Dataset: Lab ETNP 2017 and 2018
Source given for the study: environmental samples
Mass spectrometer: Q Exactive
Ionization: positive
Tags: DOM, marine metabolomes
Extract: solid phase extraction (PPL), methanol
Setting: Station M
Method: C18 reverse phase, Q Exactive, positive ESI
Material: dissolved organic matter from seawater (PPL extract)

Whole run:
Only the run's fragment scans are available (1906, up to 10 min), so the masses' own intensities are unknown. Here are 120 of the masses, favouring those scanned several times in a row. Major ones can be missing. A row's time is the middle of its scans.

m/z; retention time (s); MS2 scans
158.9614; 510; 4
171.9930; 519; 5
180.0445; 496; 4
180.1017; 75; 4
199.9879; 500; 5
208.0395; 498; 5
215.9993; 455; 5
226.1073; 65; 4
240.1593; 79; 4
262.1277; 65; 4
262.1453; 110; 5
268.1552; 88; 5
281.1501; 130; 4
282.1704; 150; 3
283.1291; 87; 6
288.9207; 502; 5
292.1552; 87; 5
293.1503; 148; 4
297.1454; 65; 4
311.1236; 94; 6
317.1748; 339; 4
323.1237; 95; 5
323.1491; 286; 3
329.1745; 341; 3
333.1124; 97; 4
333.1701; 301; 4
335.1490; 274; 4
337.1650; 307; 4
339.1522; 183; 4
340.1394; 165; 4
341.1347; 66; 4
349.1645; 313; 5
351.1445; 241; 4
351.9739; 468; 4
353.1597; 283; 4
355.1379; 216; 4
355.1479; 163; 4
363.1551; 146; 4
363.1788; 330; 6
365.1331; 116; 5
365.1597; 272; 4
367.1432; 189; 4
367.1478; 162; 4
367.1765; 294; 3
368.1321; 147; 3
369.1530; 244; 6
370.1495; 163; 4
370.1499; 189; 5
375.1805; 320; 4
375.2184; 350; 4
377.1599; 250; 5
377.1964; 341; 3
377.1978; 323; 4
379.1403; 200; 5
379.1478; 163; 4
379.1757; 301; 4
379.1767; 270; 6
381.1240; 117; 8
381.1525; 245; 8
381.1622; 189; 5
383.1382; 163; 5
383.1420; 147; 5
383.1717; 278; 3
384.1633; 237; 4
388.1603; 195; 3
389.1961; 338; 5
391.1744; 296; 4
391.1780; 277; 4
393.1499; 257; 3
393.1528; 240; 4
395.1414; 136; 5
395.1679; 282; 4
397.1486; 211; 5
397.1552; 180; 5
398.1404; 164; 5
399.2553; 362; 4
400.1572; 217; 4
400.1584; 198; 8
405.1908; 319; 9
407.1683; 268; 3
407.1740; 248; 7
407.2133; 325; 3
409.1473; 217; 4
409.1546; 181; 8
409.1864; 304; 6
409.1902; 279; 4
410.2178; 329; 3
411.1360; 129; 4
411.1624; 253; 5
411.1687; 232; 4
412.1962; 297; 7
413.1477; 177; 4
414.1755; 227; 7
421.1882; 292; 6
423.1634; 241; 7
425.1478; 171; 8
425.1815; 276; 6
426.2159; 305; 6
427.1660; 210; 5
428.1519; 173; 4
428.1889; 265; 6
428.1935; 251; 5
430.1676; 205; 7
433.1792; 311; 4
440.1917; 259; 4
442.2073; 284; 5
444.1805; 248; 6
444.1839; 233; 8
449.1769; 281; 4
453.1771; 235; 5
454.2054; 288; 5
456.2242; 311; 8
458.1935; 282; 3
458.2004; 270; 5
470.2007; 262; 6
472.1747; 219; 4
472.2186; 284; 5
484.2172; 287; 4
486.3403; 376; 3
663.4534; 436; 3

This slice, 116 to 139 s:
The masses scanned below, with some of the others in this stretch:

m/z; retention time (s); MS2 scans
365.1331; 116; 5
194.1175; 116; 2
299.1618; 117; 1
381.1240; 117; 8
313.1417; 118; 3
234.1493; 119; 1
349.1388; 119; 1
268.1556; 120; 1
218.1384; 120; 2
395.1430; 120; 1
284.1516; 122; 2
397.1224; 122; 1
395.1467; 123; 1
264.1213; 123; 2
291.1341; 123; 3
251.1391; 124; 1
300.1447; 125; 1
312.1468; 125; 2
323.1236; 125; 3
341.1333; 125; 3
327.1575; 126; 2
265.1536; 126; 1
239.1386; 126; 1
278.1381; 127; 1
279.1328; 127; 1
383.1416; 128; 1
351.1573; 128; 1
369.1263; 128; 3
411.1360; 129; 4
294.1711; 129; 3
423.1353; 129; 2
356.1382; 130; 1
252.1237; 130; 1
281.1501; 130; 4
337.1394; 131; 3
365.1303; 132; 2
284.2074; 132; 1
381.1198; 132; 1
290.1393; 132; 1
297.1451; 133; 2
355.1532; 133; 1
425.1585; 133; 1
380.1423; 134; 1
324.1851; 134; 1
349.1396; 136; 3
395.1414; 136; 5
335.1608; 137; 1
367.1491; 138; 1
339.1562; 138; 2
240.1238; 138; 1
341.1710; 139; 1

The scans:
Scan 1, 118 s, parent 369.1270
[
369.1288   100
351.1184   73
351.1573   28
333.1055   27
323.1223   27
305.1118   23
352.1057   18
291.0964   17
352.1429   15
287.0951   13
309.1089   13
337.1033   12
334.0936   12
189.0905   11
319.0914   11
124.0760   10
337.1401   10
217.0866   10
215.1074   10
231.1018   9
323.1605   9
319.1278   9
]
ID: Composition C16H21N2O8+; not identified further. (p = 0.94).
Peak assignments:
124.0760 = C7H10NO+
189.0905 = C12H13O2+
215.1074 = C14H15O2+
217.0866 = C13H13O3+
231.1018 = C14H15O3+
291.0964 = C14H15N2O5+
305.1118 = C15H17N2O5+
309.1089 = C14H17N2O6+
319.0914 = C15H15N2O6+
323.1223 = C15H19N2O6+
334.0936 = C16H16NO7+
337.1033 = C15H17N2O7+
351.1184 = C16H19N2O7+
369.1288 = precursor

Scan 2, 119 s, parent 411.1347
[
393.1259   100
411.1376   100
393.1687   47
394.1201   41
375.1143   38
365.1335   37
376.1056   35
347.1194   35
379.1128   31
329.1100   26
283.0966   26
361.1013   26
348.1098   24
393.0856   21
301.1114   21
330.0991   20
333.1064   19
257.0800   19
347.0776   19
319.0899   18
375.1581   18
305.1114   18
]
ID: Best ion formula, uncertain: C22H20FN2O5+. (p = 0.57).
Peak assignments:
257.0800 = C15H13O4+
329.1100 = C21H14FN2O+
330.0991 = C20H14N2O3+•
347.0776 = C20H13NO5+•
347.1194 = C21H16FN2O2+
348.1098 = C20H16N2O4+•
375.1143 = C22H16FN2O3+
393.1259 = C22H18FN2O4+
411.1376 = precursor
Candidates for C22H19FN2O5 [M+H]+, with the chance of each:
CCn1cc(C(=O)O)c(=O)c2cc(F)c(N3Cc4ccc(C(=O)OC)cc4C3)cc21, p=0.13
COc1cccc(C2CC(=O)Nc3c(C(=O)O)cn(-c4cccc(F)c4)c32)c1OC, p=0.03
not listed, p=0.84

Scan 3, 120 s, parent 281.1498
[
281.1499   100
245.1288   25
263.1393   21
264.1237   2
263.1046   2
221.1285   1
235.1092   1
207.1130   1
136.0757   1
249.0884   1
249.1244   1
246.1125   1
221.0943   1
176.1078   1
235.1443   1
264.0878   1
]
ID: Composition C14H21N2O4+; not identified further. (p = 0.99).
Peak assignments:
221.1285 = C12H17N2O2+
245.1288 = C14H17N2O2+
263.1393 = C14H19N2O3+
264.1237 = C14H18NO4+
281.1499 = precursor

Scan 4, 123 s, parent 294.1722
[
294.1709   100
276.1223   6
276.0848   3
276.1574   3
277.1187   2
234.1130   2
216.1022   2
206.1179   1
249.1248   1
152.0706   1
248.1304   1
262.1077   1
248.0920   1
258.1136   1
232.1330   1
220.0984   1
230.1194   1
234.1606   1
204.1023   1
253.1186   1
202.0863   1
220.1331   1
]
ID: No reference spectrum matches. No confident formula. Neutral losses: C2H6O to 248.1304.

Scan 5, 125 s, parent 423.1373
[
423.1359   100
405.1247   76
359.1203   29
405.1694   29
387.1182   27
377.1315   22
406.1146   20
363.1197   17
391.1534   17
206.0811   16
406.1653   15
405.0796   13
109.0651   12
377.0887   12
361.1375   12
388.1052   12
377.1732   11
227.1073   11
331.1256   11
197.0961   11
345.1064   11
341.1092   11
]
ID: Best ion formula, uncertain: C21H17F2N6O2+.

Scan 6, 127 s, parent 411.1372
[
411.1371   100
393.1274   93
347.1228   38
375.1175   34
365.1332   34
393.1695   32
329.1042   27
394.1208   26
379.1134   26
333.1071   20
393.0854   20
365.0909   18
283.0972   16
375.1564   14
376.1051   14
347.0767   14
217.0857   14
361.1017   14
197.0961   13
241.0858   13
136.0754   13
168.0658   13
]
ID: Best ion formula, uncertain: C22H23N2O4S+. (p = 0.57).
Peak assignments:
136.0754 = C8H10NO+
168.0658 = C8H10NO3+
217.0857 = C13H13O3+
241.0858 = C15H13O3+
283.0972 = C17H15O4+
329.1042 = C21H15NO3+•
333.1071 = C20H17N2OS+
347.1228 = C21H19N2OS+
361.1017 = C21H17N2O2S+
365.1332 = C21H21N2O2S+
375.1175 = C22H19N2O2S+
393.1274 = C22H21N2O3S+
411.1371 = precursor

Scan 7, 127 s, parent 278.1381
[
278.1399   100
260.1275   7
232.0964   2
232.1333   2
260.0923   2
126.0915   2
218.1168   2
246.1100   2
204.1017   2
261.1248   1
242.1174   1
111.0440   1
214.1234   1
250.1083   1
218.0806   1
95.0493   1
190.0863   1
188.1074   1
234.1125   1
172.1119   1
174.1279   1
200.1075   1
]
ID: Composition C15H20NO4+; not identified further. (p = 0.98).
Peak assignments:
95.0493 = C6H7O+
111.0440 = C6H7O2+
126.0915 = C7H12NO+
172.1119 = C12H14N+
174.1279 = C12H16N+
188.1074 = C12H14NO+
190.0863 = C11H12NO2+
200.1075 = C13H14NO+
204.1017 = C12H14NO2+
214.1234 = C14H16NO+
218.0806 = C12H12NO3+
218.1168 = C13H16NO2+
232.0964 = C13H14NO3+
232.1333 = C14H18NO2+
234.1125 = C13H16NO3+
242.1174 = C15H16NO2+
250.1083 = C13H16NO4+
260.1275 = C15H18NO3+
278.1399 = precursor

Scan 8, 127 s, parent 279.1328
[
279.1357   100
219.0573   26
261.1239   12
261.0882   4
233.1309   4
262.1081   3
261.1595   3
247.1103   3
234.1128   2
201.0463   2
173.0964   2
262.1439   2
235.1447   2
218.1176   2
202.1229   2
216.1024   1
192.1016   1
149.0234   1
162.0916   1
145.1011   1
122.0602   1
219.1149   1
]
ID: Best ion formula, uncertain: C14H19N2O4+. This ion alone may not settle the call.

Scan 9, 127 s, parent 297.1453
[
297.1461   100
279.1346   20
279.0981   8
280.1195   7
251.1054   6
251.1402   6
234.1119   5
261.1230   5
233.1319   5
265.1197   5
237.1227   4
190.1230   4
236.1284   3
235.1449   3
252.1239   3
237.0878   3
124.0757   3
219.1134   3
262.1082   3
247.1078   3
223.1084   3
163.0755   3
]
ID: Best ion formula, uncertain: C14H21N2O5+. (p = 0.76).
Peak assignments:
124.0757 = C7H10NO+
163.0755 = C10H11O2+
190.1230 = C12H16NO+
219.1134 = C12H15N2O2+
223.1084 = C11H15N2O3+
234.1119 = C13H16NO3+
235.1449 = C13H19N2O2+
236.1284 = C13H18NO3+
237.0878 = C11H13N2O4+
237.1227 = C12H17N2O3+
247.1078 = C13H15N2O3+
251.1402 = C13H19N2O3+
252.1239 = C13H18NO4+
261.1230 = C14H17N2O3+
262.1082 = C14H16NO4+
265.1197 = C13H17N2O4+
279.1346 = C14H19N2O4+
280.1195 = C14H18NO5+
297.1461 = precursor

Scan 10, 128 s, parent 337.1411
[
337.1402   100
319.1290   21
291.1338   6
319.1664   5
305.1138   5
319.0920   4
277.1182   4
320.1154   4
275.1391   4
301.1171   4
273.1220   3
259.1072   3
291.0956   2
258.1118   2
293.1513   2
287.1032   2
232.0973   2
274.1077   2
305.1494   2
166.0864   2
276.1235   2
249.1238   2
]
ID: Best ion formula, uncertain: C16H21N2O6+. (p = 0.90).
Peak assignments:
166.0864 = C9H12NO2+
232.0973 = C13H14NO3+
249.1238 = C13H17N2O3+
258.1118 = C15H16NO3+
259.1072 = C14H15N2O3+
273.1220 = C12H19NO6+•
274.1077 = C15H16NO4+
275.1391 = C15H19N2O3+
276.1235 = C15H18NO4+
277.1182 = C14H17N2O4+
287.1032 = C15H15N2O4+
291.1338 = C15H19N2O4+
301.1171 = C16H17N2O4+
305.1138 = C15H17N2O5+
319.1290 = C16H19N2O5+
337.1402 = precursor

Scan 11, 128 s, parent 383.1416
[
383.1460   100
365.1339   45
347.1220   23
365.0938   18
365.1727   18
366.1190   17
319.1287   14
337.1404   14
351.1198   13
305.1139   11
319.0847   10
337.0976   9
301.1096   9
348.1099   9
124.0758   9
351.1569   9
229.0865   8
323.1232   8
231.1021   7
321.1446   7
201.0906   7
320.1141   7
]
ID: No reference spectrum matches. No confident formula. Neutral losses: 2 H2O to 347.1220. By mass alone: 124.0758 C7H10NO+.

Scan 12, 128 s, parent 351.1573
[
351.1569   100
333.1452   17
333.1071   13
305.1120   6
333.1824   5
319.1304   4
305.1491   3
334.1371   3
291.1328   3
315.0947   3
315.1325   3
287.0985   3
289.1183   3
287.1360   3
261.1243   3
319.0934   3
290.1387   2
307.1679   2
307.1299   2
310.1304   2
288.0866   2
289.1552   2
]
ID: Best ion formula, uncertain: C17H23N2O6+. (p = 0.75).
Peak assignments:
261.1243 = C14H17N2O3+
287.1360 = C13H21NO6+•
288.0866 = C15H14NO5+
289.1183 = C15H17N2O4+
289.1552 = C16H21N2O3+
290.1387 = C16H20NO4+
291.1328 = C15H19N2O4+
305.1120 = C15H17N2O5+
305.1491 = C16H21N2O4+
307.1299 = C15H19N2O5+
315.1325 = C17H19N2O4+
319.1304 = C16H19N2O5+
333.1452 = C17H21N2O5+
351.1569 = precursor

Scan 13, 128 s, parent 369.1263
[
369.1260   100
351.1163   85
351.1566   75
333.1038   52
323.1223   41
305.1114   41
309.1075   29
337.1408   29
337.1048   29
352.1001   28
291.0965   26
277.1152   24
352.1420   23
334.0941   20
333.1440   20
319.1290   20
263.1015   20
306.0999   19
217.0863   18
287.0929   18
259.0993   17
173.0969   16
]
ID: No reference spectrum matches. No confident formula. Neutral losses: NH3 to 352.1001, H2O to 351.1163, CH2O2 to 323.1223, CH2O2 + H2O to 305.1114.

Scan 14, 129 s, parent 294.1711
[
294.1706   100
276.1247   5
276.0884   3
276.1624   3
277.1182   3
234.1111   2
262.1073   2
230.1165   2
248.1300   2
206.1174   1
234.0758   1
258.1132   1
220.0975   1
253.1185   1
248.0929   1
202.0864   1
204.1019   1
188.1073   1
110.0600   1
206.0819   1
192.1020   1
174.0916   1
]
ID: Best ion formula, uncertain: C16H24NO4+. This ion alone may not settle the call.

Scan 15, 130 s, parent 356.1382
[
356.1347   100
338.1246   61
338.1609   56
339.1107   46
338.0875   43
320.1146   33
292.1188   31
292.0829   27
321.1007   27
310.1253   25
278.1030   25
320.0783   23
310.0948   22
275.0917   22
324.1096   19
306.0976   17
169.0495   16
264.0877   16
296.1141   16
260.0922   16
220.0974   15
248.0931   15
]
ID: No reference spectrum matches. No confident formula. Neutral losses: NH3 to 339.1107, H2O + NH3 to 321.1007.

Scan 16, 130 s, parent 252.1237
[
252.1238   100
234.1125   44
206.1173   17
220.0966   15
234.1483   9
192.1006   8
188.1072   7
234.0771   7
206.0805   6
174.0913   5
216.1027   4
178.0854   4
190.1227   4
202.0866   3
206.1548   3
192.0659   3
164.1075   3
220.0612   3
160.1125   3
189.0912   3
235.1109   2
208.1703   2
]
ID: Composition C13H18NO4+; not identified further. (p = 1.00).
Peak assignments:
160.1125 = C11H14N+
164.1075 = C10H14NO+
174.0913 = C11H12NO+
178.0854 = C10H12NO2+
188.1072 = C12H14NO+
189.0912 = C12H13O2+
190.1227 = C12H16NO+
192.0659 = C10H10NO3+
202.0866 = C12H12NO2+
206.0805 = C11H12NO3+
206.1173 = C12H16NO2+
216.1027 = C13H14NO2+
220.0966 = C12H14NO3+
234.1125 = C13H16NO3+
252.1238 = precursor

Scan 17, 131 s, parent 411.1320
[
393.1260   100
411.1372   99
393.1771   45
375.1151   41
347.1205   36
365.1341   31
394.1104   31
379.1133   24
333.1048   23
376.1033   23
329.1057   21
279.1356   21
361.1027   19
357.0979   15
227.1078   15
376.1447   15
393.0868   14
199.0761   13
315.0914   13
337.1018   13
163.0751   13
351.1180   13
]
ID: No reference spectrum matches. No confident formula.

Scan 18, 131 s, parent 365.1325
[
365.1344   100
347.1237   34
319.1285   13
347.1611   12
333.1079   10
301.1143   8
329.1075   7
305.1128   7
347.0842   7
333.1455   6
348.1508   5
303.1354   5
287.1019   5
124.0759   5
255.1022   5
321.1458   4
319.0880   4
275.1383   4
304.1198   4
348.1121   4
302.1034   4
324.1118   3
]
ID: Best ion formula, uncertain: C15H22N2NaO7+. This ion alone may not settle the call.

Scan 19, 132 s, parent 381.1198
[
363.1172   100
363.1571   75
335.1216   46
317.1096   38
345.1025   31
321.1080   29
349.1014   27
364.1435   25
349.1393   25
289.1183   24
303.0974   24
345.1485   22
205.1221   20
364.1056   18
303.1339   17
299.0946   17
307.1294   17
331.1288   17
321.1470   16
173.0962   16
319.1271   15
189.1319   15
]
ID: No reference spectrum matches. No confident formula.

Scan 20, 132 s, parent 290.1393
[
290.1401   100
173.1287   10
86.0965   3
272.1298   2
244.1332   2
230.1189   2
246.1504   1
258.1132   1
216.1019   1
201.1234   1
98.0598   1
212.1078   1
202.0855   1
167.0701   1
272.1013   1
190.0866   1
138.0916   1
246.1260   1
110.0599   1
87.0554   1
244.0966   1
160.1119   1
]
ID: Best ion formula, uncertain: C16H20NO4+.

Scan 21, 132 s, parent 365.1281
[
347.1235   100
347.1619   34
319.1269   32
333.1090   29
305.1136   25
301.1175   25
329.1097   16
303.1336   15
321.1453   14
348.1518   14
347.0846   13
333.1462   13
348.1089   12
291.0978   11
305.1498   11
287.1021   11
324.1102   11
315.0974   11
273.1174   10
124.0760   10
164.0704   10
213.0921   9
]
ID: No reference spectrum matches. No confident formula. By mass alone: 124.0760 C7H10NO+.

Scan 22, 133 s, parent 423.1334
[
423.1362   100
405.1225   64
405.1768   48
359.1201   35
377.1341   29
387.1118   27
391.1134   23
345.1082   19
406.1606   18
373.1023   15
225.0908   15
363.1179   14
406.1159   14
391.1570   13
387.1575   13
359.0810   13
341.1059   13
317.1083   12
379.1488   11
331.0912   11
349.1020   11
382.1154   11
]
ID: Best ion formula, uncertain: C23H20FN2O5+. A better scan would help confirm this.

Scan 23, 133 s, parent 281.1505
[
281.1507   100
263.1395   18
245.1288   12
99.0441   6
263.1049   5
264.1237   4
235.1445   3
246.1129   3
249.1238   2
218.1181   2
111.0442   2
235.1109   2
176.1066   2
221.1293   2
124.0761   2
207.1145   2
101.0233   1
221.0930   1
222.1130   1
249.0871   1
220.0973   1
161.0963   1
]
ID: Best ion formula, uncertain: C14H21N2O4+. A better scan would help confirm this. (p = 0.90).
Peak assignments:
99.0441 = C5H7O2+
101.0233 = C4H5O3+
111.0442 = C6H7O2+
124.0761 = C7H10NO+
161.0963 = C11H13O+
176.1066 = C11H14NO+
218.1181 = C13H16NO2+
220.0973 = C12H14NO3+
221.0930 = C11H13N2O3+
221.1293 = C12H17N2O2+
222.1130 = C12H16NO3+
235.1445 = C13H19N2O2+
245.1288 = C14H17N2O2+
246.1129 = C14H16NO3+
249.1238 = C13H17N2O3+
263.1395 = C14H19N2O3+
264.1237 = C14H18NO4+
281.1507 = precursor

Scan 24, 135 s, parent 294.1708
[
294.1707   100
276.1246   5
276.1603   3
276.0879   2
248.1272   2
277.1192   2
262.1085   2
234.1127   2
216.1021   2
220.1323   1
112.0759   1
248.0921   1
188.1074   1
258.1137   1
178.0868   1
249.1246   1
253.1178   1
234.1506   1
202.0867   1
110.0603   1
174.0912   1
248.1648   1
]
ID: Best ion formula, uncertain: C16H24NO4+. (p = 0.57).
Peak assignments:
110.0603 = C6H8NO+
112.0759 = C6H10NO+
174.0912 = C11H12NO+
178.0868 = C10H12NO2+
188.1074 = C12H14NO+
216.1021 = C13H14NO2+
220.1323 = C13H18NO2+
234.1127 = C13H16NO3+
248.1272 = C14H18NO3+
248.1648 = C15H22NO2+
276.1603 = C16H22NO3+
294.1707 = precursor

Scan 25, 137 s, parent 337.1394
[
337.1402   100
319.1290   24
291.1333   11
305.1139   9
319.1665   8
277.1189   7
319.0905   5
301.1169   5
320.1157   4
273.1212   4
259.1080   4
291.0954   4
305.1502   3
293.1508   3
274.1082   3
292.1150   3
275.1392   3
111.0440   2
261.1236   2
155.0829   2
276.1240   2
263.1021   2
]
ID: Best ion formula, uncertain: C16H21N2O6+. (p = 0.81).
Peak assignments:
111.0440 = C6H7O2+
259.1080 = C14H15N2O3+
261.1236 = C14H17N2O3+
263.1021 = C13H15N2O4+
273.1212 = C12H19NO6+•
274.1082 = C15H16NO4+
275.1392 = C15H19N2O3+
276.1240 = C15H18NO4+
277.1189 = C14H17N2O4+
291.1333 = C15H19N2O4+
293.1508 = C15H21N2O4+
305.1139 = C15H17N2O5+
319.1290 = C16H19N2O5+
337.1402 = precursor

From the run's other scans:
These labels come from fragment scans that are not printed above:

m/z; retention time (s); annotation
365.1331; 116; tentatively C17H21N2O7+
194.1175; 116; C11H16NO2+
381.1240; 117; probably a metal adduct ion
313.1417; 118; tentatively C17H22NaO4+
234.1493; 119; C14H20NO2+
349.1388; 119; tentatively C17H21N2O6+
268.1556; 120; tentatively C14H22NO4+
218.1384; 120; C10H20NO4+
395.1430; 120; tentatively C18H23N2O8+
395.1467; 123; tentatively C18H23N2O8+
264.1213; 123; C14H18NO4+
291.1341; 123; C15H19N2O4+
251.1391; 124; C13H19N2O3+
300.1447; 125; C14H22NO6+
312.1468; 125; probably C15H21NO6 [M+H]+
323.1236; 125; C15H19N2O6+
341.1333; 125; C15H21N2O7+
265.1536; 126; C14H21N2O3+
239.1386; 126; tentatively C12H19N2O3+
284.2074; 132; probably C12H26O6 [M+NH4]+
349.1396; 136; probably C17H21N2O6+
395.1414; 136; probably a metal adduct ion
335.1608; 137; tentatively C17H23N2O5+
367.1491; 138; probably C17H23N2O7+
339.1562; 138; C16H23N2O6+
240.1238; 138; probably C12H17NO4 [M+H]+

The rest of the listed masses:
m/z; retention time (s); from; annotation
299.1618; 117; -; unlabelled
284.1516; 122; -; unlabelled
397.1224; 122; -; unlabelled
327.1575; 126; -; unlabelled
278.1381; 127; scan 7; C15H20NO4+
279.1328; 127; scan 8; tentatively C14H19N2O4+
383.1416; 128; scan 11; unlabelled
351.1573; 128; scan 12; tentatively C17H23N2O6+
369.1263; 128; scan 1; C16H21N2O8+
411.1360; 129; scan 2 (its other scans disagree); tentatively C22H20FN2O5+
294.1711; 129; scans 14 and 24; tentatively C16H24NO4+
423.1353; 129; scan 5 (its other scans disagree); tentatively C21H17F2N6O2+
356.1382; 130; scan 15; unlabelled
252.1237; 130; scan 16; C13H18NO4+
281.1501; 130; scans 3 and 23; C14H21N2O4+
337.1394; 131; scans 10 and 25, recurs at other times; tentatively C16H21N2O6+ (perhaps background, or a peak's tail)
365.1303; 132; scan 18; tentatively C15H22N2NaO7+
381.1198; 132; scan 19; unlabelled
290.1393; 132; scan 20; tentatively C16H20NO4+
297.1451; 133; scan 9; tentatively C14H21N2O5+
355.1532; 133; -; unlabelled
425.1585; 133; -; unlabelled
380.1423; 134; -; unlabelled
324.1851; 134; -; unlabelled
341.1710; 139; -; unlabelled